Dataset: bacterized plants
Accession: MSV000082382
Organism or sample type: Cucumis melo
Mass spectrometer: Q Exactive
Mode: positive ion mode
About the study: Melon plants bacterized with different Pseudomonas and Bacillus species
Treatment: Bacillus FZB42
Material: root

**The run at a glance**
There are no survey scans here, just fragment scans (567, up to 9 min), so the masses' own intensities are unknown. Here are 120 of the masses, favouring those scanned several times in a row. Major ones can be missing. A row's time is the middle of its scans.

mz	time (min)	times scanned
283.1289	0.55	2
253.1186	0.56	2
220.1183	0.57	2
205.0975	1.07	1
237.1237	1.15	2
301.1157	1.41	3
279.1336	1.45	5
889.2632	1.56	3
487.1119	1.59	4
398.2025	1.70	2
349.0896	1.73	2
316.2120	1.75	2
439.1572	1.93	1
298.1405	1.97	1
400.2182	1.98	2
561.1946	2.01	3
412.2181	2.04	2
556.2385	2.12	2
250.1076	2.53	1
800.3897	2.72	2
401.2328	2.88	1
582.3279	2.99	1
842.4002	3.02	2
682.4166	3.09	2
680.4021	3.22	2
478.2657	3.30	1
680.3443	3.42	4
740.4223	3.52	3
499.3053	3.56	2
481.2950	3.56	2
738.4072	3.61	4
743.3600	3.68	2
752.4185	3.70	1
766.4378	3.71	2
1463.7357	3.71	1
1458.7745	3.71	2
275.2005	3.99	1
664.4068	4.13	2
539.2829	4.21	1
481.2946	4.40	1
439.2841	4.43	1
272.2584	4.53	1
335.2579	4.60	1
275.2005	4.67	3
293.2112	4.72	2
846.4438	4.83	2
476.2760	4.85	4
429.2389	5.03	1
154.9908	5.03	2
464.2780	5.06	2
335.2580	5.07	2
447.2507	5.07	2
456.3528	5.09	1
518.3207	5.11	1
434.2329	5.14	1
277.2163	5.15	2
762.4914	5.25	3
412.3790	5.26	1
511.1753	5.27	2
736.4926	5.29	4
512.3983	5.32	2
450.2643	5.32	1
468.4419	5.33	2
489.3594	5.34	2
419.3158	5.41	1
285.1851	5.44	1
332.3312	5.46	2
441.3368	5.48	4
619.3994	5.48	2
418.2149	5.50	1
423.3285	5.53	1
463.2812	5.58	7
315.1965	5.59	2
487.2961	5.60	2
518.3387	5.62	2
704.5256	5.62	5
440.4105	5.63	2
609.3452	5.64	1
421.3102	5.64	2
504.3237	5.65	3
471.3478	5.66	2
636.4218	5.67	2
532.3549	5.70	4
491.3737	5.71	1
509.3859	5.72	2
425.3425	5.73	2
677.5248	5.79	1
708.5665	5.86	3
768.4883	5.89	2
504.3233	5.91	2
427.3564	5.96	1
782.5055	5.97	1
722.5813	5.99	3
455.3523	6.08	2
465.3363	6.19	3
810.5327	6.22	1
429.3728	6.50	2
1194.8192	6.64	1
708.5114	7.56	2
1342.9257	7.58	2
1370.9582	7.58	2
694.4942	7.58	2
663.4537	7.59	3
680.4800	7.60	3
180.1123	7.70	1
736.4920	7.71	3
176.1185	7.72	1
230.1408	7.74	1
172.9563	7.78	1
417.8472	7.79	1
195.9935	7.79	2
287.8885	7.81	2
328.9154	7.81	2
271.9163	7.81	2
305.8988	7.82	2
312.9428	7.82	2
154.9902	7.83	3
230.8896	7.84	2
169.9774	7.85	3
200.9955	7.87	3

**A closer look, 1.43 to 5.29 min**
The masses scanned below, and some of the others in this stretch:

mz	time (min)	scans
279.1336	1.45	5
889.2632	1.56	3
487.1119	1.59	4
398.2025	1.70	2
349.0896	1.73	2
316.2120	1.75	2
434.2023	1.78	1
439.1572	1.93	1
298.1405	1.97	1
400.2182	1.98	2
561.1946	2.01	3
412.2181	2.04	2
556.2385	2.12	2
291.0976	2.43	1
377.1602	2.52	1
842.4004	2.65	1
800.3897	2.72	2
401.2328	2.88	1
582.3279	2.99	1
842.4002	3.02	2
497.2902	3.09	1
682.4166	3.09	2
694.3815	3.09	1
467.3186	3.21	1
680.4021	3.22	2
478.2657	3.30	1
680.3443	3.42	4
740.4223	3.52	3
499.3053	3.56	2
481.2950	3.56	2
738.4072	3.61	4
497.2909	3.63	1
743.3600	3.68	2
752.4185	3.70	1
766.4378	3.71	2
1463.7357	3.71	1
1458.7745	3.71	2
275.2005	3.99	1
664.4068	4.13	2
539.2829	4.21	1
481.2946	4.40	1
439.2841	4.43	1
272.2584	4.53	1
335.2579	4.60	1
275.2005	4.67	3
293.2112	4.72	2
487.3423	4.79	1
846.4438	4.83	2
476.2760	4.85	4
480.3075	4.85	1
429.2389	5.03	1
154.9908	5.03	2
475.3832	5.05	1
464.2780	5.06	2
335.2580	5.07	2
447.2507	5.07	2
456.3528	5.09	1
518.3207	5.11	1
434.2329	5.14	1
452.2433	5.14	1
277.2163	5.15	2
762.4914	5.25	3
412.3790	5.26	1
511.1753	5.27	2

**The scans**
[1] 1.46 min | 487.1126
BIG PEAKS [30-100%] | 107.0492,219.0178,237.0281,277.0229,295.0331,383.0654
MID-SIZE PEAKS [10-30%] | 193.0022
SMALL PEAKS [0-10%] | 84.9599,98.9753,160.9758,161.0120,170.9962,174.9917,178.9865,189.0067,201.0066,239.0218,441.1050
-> Candidate ion formulas, none certain: C20H24ClN2O10+ 0.08.

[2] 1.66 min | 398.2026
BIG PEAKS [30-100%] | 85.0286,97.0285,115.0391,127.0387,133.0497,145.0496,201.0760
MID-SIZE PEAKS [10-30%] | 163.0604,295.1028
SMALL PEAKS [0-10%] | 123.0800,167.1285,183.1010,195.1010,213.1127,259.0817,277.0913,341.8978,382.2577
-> Tentatively C=C(C)CCOC1OC(COC2OCC(O)C(O)C2O)C(O)C(O)C1O or a related isomer (C16H28O10, [M+NH4]+). (p = 0.52).
Structure candidates for C16H28O10 [M+NH4]+, most likely first: C=C(C)CCOC1OC(COC2OCC(O)C(O)C2O)C(O)C(O)C1O, p=0.08; C=C(C)CCOC1OC(COC2OC(CO)C(O)C2O)C(O)C(O)C1O, p=0.05; CCC=CCOC1OC(COC2OCC(O)C(O)C2O)C(O)C(O)C1O, p=0.05; other, p=0.82
Annotated peaks: 295.1028: C11H19O9+; 213.1127: C11H17O4+; 201.0760: C9H13O5+; 195.1010: C11H15O3+; 183.1010: C10H15O3+; 163.0604: C6H11O5+; 145.0496: C6H9O4+; 133.0497: C5H9O4+; 127.0387: C6H7O3+; 123.0800: C8H11O+; 115.0391: C5H7O3+; 97.0285: C5H5O2+; 85.0286: C4H5O2+

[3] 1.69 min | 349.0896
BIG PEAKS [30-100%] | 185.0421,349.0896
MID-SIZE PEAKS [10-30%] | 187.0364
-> Ion formula C15H18NaO8+; adduct and structure open. (p = 1.00).
Structure candidates for C15H18O8 [M+Na]+, most likely first: O=C(O)C=Cc1ccc(OC2OC(CO)C(O)C(O)C2O)cc1, p=0.11; Coumaroyl Hexoside, O=C(C=Cc1ccc(O)cc1)OC1OC(CO)C(O)C(O)C1O, p=0.08; O=C(O)C=Cc1ccccc1OC1OC(CO)C(O)C(O)C1O, p=0.05; O=C(C=C(O)c1ccccc1)OC1OC(CO)C(O)C(O)C1O, p=0.05; other, p=0.71
Annotated peaks: 349.0896: C15H18NaO8+ (precursor); 187.0364: C9H8NaO3+; 185.0421: C6H10NaO5+

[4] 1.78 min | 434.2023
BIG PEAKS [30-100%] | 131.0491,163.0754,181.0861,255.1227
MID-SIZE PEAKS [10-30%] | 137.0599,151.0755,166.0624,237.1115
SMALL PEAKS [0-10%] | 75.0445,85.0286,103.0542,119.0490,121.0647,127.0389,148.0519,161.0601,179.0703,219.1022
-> Tentatively COc1cc(C=CCO)ccc1OC(CO)COC1OC(CO)C(O)C(O)C1O or a related isomer (C19H28O10, [M+NH4]+). (p = 0.52).
Structure candidates for C19H28O10 [M+NH4]+, most likely first: COc1cc(C=CCO)ccc1OC(CO)COC1OC(CO)C(O)C(O)C1O, p=0.28; COc1cc(C=CCOC(CO)COC2OC(CO)C(O)C(O)C2O)ccc1O, p=0.13; other, p=0.59
Annotated peaks: 255.1227: C13H19O5+; 237.1115: C13H17O4+; 181.0861: C10H13O3+; 166.0624: C9H10O3+•; 163.0754: C10H11O2+; 151.0755: C9H11O2+; 137.0599: C8H9O2+; 131.0491: C9H7O+; 119.0490: C8H7O+; 103.0542: C8H7+; 85.0286: C4H5O2+

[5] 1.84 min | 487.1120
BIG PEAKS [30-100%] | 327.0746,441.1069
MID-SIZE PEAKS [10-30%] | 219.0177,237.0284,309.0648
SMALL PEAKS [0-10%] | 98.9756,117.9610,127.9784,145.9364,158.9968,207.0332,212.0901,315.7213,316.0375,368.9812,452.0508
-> Reads as metal adduct ion. (p = 0.55)

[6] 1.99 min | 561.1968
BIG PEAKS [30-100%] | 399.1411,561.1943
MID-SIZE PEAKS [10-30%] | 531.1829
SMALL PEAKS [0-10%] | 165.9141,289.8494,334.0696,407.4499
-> Ion formula C26H34NaO12+; adduct and structure open. This scan alone may not settle the call. (p = 0.90).
Structure candidates for C26H34O12 [M+Na]+, most likely first: Diosbulbinoside F, COC(=O)C1CC(O)CC2C1=C(OC1OC(CO)C(O)C(O)C1O)CC1C(=O)OC(c3ccoc3)CC12C, p=0.11; other, p=0.89
Annotated peaks: 561.1943: C26H34NaO12+ (precursor); 531.1829: C25H32NaO11+ loss of CH2O; 399.1411: C20H24NaO7+; 334.0696: C16H14O8+•

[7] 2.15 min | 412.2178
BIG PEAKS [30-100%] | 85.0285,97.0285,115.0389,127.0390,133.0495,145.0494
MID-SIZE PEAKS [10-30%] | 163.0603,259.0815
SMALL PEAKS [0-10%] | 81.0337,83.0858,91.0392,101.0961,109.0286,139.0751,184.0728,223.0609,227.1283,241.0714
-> [M+NH4]+ of C17H30O10; probably 3-Hexenylvicianoside, CCC=CCCOC1OC(COC2OCC(O)C(O)C2O)C(O)C(O)C1O or a near isomer. (p = 0.75). Class: Fatty Acyls.
Structure candidates for C17H30O10 [M+NH4]+, most likely first: 3-Hexenylvicianoside, CCC=CCCOC1OC(COC2OCC(O)C(O)C2O)C(O)C(O)C1O, p=0.40; CCC=CCCOC1OC(COC2OC(CO)C(O)C2O)C(O)C(O)C1O, p=0.09; CCC=CCCOC1OC(COC2OCC(O)(CO)C2O)C(O)C(O)C1O, p=0.04; other, p=0.47
Annotated peaks: 223.0609: C11H11O5+; 163.0603: C6H11O5+; 145.0494: C6H9O4+; 139.0751: C8H11O2+; 133.0495: C5H9O4+; 127.0390: C6H7O3+; 115.0389: C5H7O3+; 109.0286: C6H5O2+; 101.0961: C6H13O+; 97.0285: C5H5O2+; 85.0285: C4H5O2+; 83.0858: C6H11+; 81.0337: C5H5O+

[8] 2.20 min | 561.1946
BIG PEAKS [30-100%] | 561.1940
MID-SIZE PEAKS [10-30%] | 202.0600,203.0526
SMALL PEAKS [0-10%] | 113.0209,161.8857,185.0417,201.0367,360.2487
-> Tentatively COc1cc(C(OC2OC(CO)C(O)C(O)C2O)C(CO)Oc2ccc(C=CCO)cc2OC)ccc1O or a related isomer (C26H34O12, [M+Na]+). (p = 0.53).
Structure candidates for C26H34O12 [M+Na]+, most likely first: COc1cc(C(OC2OC(CO)C(O)C(O)C2O)C(CO)Oc2ccc(C=CCO)cc2OC)ccc1O, p=0.23; COc1ccc(C(OC2OC(CO)C(O)C(O)C2O)C(CO)Oc2ccc(C=CCO)cc2OC)cc1O, p=0.10; Citrusin A, COc1cc(C=CCO)ccc1OC(CO)C(O)c1ccc(OC2OC(CO)C(O)C(O)C2O)c(OC)c1, p=0.06; COc1cc(C(O)C(COC2OC(CO)C(O)C(O)C2O)Oc2ccc(C=CCO)cc2OC)ccc1O, p=0.05; other, p=0.56
Annotated peaks: 561.1940: C26H34NaO12+ (precursor); 203.0526: C6H12NaO6+; 202.0600: C10H11NaO3+•; 201.0367: C6H10NaO6+; 185.0417: C6H10NaO5+; 113.0209: C3H6NaO3+

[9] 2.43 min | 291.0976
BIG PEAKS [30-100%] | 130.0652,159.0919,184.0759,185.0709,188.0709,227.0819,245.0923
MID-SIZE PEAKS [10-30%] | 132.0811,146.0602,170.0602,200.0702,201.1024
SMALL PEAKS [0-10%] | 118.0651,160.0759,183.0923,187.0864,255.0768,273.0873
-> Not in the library, but it fragments like 3-hydroxypropionyl tryptophan (O=C(CCO)NC(Cc1c[nH]c2ccccc12)C(=O)O) offset by +13.9793 = +O -H2. That gives C14H14N2O5 ([M+H]+). The link is tentative.
Annotated peaks: 273.0873: C14H13N2O4+ loss of H2O; 255.0768: C14H11N2O3+ loss of 2 H2O; 245.0923: C13H13N2O3+ loss of CH2O2; 227.0819: C13H11N2O2+ loss of CH2O2 + H2O; 188.0709: C11H10NO2+; 187.0864: C11H11N2O+; 184.0759: C12H10NO+; 170.0602: C11H8NO+; 160.0759: C10H10NO+; 159.0919: C10H11N2+; 146.0602: C9H8NO+; 132.0811: C9H10N+; 130.0652: C9H8N+; 118.0651: C8H8N+

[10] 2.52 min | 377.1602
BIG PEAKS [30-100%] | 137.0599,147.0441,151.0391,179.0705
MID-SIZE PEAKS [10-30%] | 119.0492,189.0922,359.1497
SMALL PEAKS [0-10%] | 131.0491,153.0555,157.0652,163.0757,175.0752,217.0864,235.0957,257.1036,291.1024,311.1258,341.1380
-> C20H25O7+; most likely C20H24O7 as [M+H]+. No structure assigned. (p = 0.97).
Structure candidates for C20H24O7 [M+H]+, most likely first: COc1cc(CC(CO)C(CO)C(=O)c2ccc(O)c(OC)c2)ccc1O (in silico), p=0.15; other, p=0.85
Annotated peaks: 359.1497: C20H23O6+ loss of H2O; 341.1380: C20H21O5+ loss of 2 H2O; 179.0705: C10H11O3+; 157.0652: C11H9O+; 151.0391: C8H7O3+; 147.0441: C9H7O2+; 137.0599: C8H9O2+; 131.0491: C9H7O+; 119.0492: C8H7O+

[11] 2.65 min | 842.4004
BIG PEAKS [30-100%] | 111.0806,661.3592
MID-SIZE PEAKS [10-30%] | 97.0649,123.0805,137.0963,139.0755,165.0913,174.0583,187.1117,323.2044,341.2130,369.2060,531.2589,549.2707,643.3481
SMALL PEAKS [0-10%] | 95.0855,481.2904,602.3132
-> Low-mass fragments fit 137.0963 C9H13O+, 123.0805 C8H11O+, 111.0806 C7H11O+, 97.0649 C6H9O+, 95.0855 C7H11+.

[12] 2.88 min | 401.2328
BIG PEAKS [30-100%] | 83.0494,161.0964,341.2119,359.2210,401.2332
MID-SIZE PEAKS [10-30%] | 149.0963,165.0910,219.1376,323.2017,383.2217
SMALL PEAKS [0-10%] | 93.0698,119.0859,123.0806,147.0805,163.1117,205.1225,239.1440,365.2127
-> Ion formula C24H33O5+; adduct and structure open. (p = 1.00). Class: Steroids and steroid derivatives.
Annotated peaks: 401.2332: C24H33O5+ (precursor); 383.2217: C24H31O4+ loss of H2O; 365.2127: C24H29O3+ loss of 2 H2O; 359.2210: C22H31O4+ loss of C2H2O; 341.2119: C22H29O3+ loss of C2H4O2; 323.2017: C22H27O2+ loss of C2H6O3; 239.1440: C17H19O+; 219.1376: C14H19O2+; 205.1225: C13H17O2+; 165.0910: C10H13O2+; 163.1117: C11H15O+; 161.0964: C11H13O+; 149.0963: C10H13O+; 147.0805: C10H11O+; 123.0806: C8H11O+; 119.0859: C9H11+; 93.0698: C7H9+; 83.0494: C5H7O+

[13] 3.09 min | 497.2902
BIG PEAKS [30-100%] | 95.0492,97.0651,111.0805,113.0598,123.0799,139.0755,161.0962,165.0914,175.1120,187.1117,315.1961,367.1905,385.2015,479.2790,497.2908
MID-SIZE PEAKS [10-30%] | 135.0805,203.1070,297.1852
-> Ion formula C30H41O6+; adduct and structure open. (p = 1.00). Class: Steroids and steroid derivatives.
Annotated peaks: 497.2908: C30H41O6+ (precursor); 479.2790: C30H39O5+ loss of H2O; 385.2015: C23H29O5+; 367.1905: C23H27O4+; 315.1961: C20H27O3+; 297.1852: C20H25O2+; 203.1070: C13H15O2+; 187.1117: C13H15O+; 175.1120: C12H15O+; 165.0914: C10H13O2+; 161.0962: C11H13O+; 139.0755: C8H11O2+; 135.0805: C9H11O+; 123.0799: C8H11O+; 113.0598: C6H9O2+; 111.0805: C7H11O+; 97.0651: C6H9O+; 95.0492: C6H7O+

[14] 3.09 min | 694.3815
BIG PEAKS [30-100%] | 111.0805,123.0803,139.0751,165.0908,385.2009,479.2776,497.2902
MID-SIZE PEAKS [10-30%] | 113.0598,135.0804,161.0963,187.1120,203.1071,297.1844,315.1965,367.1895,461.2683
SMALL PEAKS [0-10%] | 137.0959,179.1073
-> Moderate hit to Cucurbitacine I glucoside, OCC1OC(OC2=CC3C(=CCC4C3(C)C(=O)CC3(C)C(C(C)(O)C(=O)C=CC(C)(C)O)C(O)CC43C)C(C)(C)C2=O)C(O)C(O)C1O; C36H52O12 as [M+NH4]+. The formula is firmer than the structure.
Annotated peaks: 497.2902: C30H41O6+; 385.2009: C23H29O5+; 367.1895: C23H27O4+; 315.1965: C20H27O3+; 297.1844: C20H25O2+; 165.0908: C10H13O2+; 139.0751: C8H11O2+; 113.0598: C6H9O2+; 111.0805: C7H11O+

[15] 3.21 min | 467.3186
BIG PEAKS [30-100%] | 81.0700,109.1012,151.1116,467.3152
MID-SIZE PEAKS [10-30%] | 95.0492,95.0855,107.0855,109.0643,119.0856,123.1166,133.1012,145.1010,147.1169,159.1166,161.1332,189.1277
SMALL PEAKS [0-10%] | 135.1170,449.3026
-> Tentative composition C30H43O4+. This scan alone may not settle the call. (p = 0.70).
Annotated peaks: 467.3152: C30H43O4+ (precursor); 189.1277: C13H17O+; 161.1332: C12H17+; 159.1166: C12H15+; 151.1116: C10H15O+; 147.1169: C11H15+; 145.1010: C11H13+; 135.1170: C10H15+; 133.1012: C10H13+; 123.1166: C9H15+; 119.0856: C9H11+; 109.1012: C8H13+; 109.0643: C7H9O+; 107.0855: C8H11+; 95.0855: C7H11+; 95.0492: C6H7O+; 81.0700: C6H9+

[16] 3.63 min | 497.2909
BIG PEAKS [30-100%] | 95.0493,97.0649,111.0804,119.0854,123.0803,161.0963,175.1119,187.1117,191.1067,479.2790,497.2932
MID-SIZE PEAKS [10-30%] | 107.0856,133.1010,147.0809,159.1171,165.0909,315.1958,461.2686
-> Ion formula C30H41O6+; adduct and structure open. (p = 1.00). Class: Steroids and steroid derivatives.
Annotated peaks: 497.2932: C30H41O6+ (precursor); 479.2790: C30H39O5+ loss of H2O; 461.2686: C30H37O4+ loss of 2 H2O; 315.1958: C20H27O3+; 191.1067: C12H15O2+; 187.1117: C13H15O+; 175.1119: C12H15O+; 165.0909: C10H13O2+; 161.0963: C11H13O+; 159.1171: C12H15+; 147.0809: C10H11O+; 133.1010: C10H13+; 123.0803: C8H11O+; 119.0854: C9H11+; 111.0804: C7H11O+; 107.0856: C8H11+; 97.0649: C6H9O+; 95.0493: C6H7O+

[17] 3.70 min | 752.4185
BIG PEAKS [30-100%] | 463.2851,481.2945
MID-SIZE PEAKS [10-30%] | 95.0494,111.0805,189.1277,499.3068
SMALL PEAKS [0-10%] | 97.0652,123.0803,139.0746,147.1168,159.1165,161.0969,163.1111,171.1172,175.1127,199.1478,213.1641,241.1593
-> C39H62NO13+; most likely C39H58O13 as [M+NH4]+. No structure assigned. (p = 0.89).
Annotated peaks: 499.3068: C30H43O6+; 481.2945: C30H41O5+; 241.1593: C17H21O+; 213.1641: C16H21+; 199.1478: C15H19+; 189.1277: C13H17O+; 175.1127: C12H15O+; 171.1172: C13H15+; 163.1111: C11H15O+; 161.0969: C11H13O+; 159.1165: C12H15+; 147.1168: C11H15+; 139.0746: C8H11O2+; 123.0803: C8H11O+; 111.0805: C7H11O+; 97.0652: C6H9O+; 95.0494: C6H7O+

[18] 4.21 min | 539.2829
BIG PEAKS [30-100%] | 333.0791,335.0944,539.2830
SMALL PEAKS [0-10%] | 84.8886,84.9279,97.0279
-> Tentative composition C26H44NaO10+. (p = 0.90).
Structure candidates for C26H44O10 [M+Na]+, most likely first: CC1CCC(C(C)(C)OC2OC(COC3OCC(O)C(O)C3O)C(O)C(O)C2O)CC2=C1CCC2C, p=0.11; other, p=0.89
Annotated peaks: 539.2830: C26H44NaO10+ (precursor); 335.0944: C11H20NaO10+; 333.0791: C11H18NaO10+

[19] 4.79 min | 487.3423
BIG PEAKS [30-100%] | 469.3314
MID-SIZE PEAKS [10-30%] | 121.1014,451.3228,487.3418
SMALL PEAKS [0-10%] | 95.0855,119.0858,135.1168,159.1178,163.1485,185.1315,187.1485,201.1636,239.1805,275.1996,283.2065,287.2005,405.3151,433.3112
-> Ion formula C30H47O5+; adduct and structure open. (p = 0.99).
Annotated peaks: 487.3418: C30H47O5+ (precursor); 469.3314: C30H45O4+ loss of H2O; 451.3228: C30H43O3+ loss of 2 H2O; 433.3112: C30H41O2+ loss of 3 H2O; 405.3151: C29H41O+; 287.2005: C19H27O2+; 283.2065: C20H27O+; 275.1996: C18H27O2+; 239.1805: C18H23+; 201.1636: C15H21+; 187.1485: C14H19+; 163.1485: C12H19+; 159.1178: C12H15+; 135.1168: C10H15+; 121.1014: C9H13+; 119.0858: C9H11+; 95.0855: C7H11+

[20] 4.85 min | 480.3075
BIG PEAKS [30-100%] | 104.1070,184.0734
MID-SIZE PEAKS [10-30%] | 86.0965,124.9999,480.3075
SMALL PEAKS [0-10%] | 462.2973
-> Level 3: LPC 15:1 | C23H46NO7P | [M+H]+.
Annotated peaks: 480.3075: C23H47NO7P+ (precursor); 462.2973: C23H45NO6P+ loss of H2O; 184.0734: C5H15NO4P+; 124.9999: C2H6O4P+; 104.1070: C5H14NO+; 86.0965: C5H12N+

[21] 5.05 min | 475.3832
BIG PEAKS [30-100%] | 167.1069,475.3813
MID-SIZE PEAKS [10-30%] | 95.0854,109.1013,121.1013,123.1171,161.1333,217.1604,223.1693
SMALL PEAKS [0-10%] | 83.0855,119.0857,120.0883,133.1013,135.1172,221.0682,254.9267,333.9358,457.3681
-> Low-mass fragments fit 161.1333 C12H17+, 135.1172 C10H15+, 133.1013 C10H13+, 123.1171 C9H15+, 121.1013 C9H13+, 119.0857 C9H11+, 109.1013 C8H13+, 95.0854 C7H11+, 83.0855 C6H11+.

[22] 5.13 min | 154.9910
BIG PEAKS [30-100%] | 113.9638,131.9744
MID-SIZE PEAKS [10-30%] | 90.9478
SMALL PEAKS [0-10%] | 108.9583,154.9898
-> Reads as inorganic or metal-containing ion. (p = 0.80)

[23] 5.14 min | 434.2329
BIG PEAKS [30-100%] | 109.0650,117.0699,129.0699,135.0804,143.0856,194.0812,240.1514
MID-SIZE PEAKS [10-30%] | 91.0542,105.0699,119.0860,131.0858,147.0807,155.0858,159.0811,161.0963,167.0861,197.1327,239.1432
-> Tentative composition C27H32NO4+. Another ion of the same compound would help confirm this. (p = 0.84).
Annotated peaks: 240.1514: C17H20O+•; 239.1432: C17H19O+; 197.1327: C15H17+; 194.0812: C10H12NO3+; 167.0861: C13H11+; 161.0963: C11H13O+; 159.0811: C11H11O+; 155.0858: C12H11+; 147.0807: C10H11O+; 143.0856: C11H11+; 135.0804: C9H11O+; 131.0858: C10H11+; 129.0699: C10H9+; 119.0860: C9H11+; 117.0699: C9H9+; 109.0650: C7H9O+; 105.0699: C8H9+; 91.0542: C7H7+

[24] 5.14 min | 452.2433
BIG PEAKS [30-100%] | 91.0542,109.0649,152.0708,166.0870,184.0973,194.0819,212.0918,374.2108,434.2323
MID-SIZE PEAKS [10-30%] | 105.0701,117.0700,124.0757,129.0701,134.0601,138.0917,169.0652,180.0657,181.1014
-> Tentative composition C27H34NO5+. (p = 0.86).
Annotated peaks: 434.2323: C27H32NO4+ loss of H2O; 374.2108: C25H28NO2+ loss of C2H6O3; 212.0918: C10H14NO4+; 194.0819: C10H12NO3+; 184.0973: C9H14NO3+; 181.1014: C14H13+; 180.0657: C9H10NO3+; 169.0652: C12H9O+; 166.0870: C9H12NO2+; 152.0708: C8H10NO2+; 138.0917: C8H12NO+; 134.0601: C8H8NO+; 129.0701: C10H9+; 124.0757: C7H10NO+; 117.0700: C9H9+; 109.0649: C7H9O+; 105.0701: C8H9+; 91.0542: C7H7+

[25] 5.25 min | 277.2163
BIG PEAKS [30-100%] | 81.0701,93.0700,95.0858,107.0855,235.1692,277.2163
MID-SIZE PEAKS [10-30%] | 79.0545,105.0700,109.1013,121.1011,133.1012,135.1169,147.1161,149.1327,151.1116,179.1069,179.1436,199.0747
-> Ion formula C18H29O2+; adduct and structure open. Possibly formed in the source. (p = 1.00).
Annotated peaks: 277.2163: C18H29O2+ (precursor); 235.1692: C15H23O2+ loss of C3H6; 179.1436: C12H19O+ loss of C6H10O; 179.1069: C11H15O2+ loss of C7H14; 151.1116: C10H15O+; 149.1327: C11H17+; 147.1161: C11H15+; 135.1169: C10H15+; 133.1012: C10H13+; 121.1011: C9H13+; 109.1013: C8H13+; 107.0855: C8H11+; 105.0700: C8H9+; 95.0858: C7H11+; 93.0700: C7H9+; 81.0701: C6H9+; 79.0545: C6H7+

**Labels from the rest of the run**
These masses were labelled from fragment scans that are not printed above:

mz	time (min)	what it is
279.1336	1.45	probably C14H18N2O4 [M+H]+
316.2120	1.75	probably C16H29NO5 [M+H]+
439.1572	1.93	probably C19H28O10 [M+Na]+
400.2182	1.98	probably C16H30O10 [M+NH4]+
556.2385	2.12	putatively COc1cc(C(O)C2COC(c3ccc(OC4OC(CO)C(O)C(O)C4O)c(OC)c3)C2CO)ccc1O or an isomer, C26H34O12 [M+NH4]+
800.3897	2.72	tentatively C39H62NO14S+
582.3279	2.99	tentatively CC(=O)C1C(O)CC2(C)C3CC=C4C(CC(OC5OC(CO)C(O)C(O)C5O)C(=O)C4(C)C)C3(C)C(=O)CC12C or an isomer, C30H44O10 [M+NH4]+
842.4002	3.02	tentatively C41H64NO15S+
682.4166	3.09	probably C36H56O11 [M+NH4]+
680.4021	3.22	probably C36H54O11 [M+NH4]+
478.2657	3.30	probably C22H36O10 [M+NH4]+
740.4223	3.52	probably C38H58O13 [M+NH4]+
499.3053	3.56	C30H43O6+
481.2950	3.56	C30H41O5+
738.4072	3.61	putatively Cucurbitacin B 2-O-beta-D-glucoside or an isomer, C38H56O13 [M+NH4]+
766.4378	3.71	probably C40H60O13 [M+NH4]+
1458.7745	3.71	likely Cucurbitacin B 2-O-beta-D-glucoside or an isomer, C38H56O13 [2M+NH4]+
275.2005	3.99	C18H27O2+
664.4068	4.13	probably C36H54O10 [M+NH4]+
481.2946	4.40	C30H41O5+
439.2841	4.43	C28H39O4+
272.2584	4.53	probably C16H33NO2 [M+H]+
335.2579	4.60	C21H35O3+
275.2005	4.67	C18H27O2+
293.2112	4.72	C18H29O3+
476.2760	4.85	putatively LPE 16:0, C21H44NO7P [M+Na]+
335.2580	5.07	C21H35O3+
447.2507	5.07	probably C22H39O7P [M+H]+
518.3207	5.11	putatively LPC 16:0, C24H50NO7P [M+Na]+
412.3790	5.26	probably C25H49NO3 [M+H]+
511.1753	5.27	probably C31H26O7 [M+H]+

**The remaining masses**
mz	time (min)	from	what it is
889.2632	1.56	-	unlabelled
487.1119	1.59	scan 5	probably a metal adduct ion
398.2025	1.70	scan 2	tentatively C=C(C)CCOC1OC(COC2OCC(O)C(O)C2O)C(O)C(O)C1O or an isomer, C16H28O10 [M+NH4]+
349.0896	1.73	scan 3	C15H18NaO8+
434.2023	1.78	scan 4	tentatively COc1cc(C=CCO)ccc1OC(CO)COC1OC(CO)C(O)C(O)C1O or an isomer, C19H28O10 [M+NH4]+
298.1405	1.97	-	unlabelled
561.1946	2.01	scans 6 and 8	tentatively COc1cc(C(OC2OC(CO)C(O)C(O)C2O)C(CO)Oc2ccc(C=CCO)cc2OC)ccc1O or an isomer, C26H34O12 [M+Na]+
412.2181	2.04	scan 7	likely 3-Hexenylvicianoside or an isomer, C17H30O10 [M+NH4]+
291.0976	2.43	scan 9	probably C14H14N2O5 [M+H]+
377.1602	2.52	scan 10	probably C20H24O7 [M+H]+
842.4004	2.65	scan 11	unlabelled
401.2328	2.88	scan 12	C24H33O5+
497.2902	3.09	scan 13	C30H41O6+
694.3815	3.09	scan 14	tentatively Cucurbitacine I glucoside or an isomer, C36H52O12 [M+NH4]+
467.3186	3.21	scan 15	tentatively C30H43O4+
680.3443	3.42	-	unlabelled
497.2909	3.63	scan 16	C30H41O6+
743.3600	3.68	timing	probably [M+Na]+ of the molecule that gives 738.4072 (putatively Cucurbitacin B 2-O-beta-D-glucoside or an isomer)
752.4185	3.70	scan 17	probably C39H58O13 [M+NH4]+
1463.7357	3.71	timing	probably [2M+Na]+ of the molecule that gives 1458.7745 (likely Cucurbitacin B 2-O-beta-D-glucoside or an isomer)
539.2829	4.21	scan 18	tentatively C26H44NaO10+
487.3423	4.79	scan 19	C30H47O5+
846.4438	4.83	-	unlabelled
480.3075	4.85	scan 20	LPC 15:1, C23H46NO7P [M+H]+
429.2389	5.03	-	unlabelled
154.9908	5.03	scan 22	probably an inorganic or metal-containing ion
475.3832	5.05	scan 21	unlabelled
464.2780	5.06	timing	probably [M+NH4]+ of the molecule that gives 447.2507 (C22H39O7P)
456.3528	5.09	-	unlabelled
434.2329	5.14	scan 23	tentatively C27H32NO4+
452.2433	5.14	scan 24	tentatively C27H34NO5+
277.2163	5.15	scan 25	C18H29O2+
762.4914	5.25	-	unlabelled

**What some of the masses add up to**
- At 3.61 min, 2 masses probably come from one molecule, putatively Cucurbitacin B 2-O-beta-D-glucoside or an isomer (C38H56O13): 738.4072 [M+NH4]+ and 743.3600 [M+Na]+.
- At 3.71 min, 2 masses probably come from one molecule, likely Cucurbitacin B 2-O-beta-D-glucoside or an isomer (C38H56O13): 1458.7745 [2M+NH4]+ and 1463.7357 [2M+Na]+.
- At 5.07 min, 2 masses probably come from one molecule, C22H39O7P: 447.2507 [M+H]+ and 464.2780 [M+NH4]+.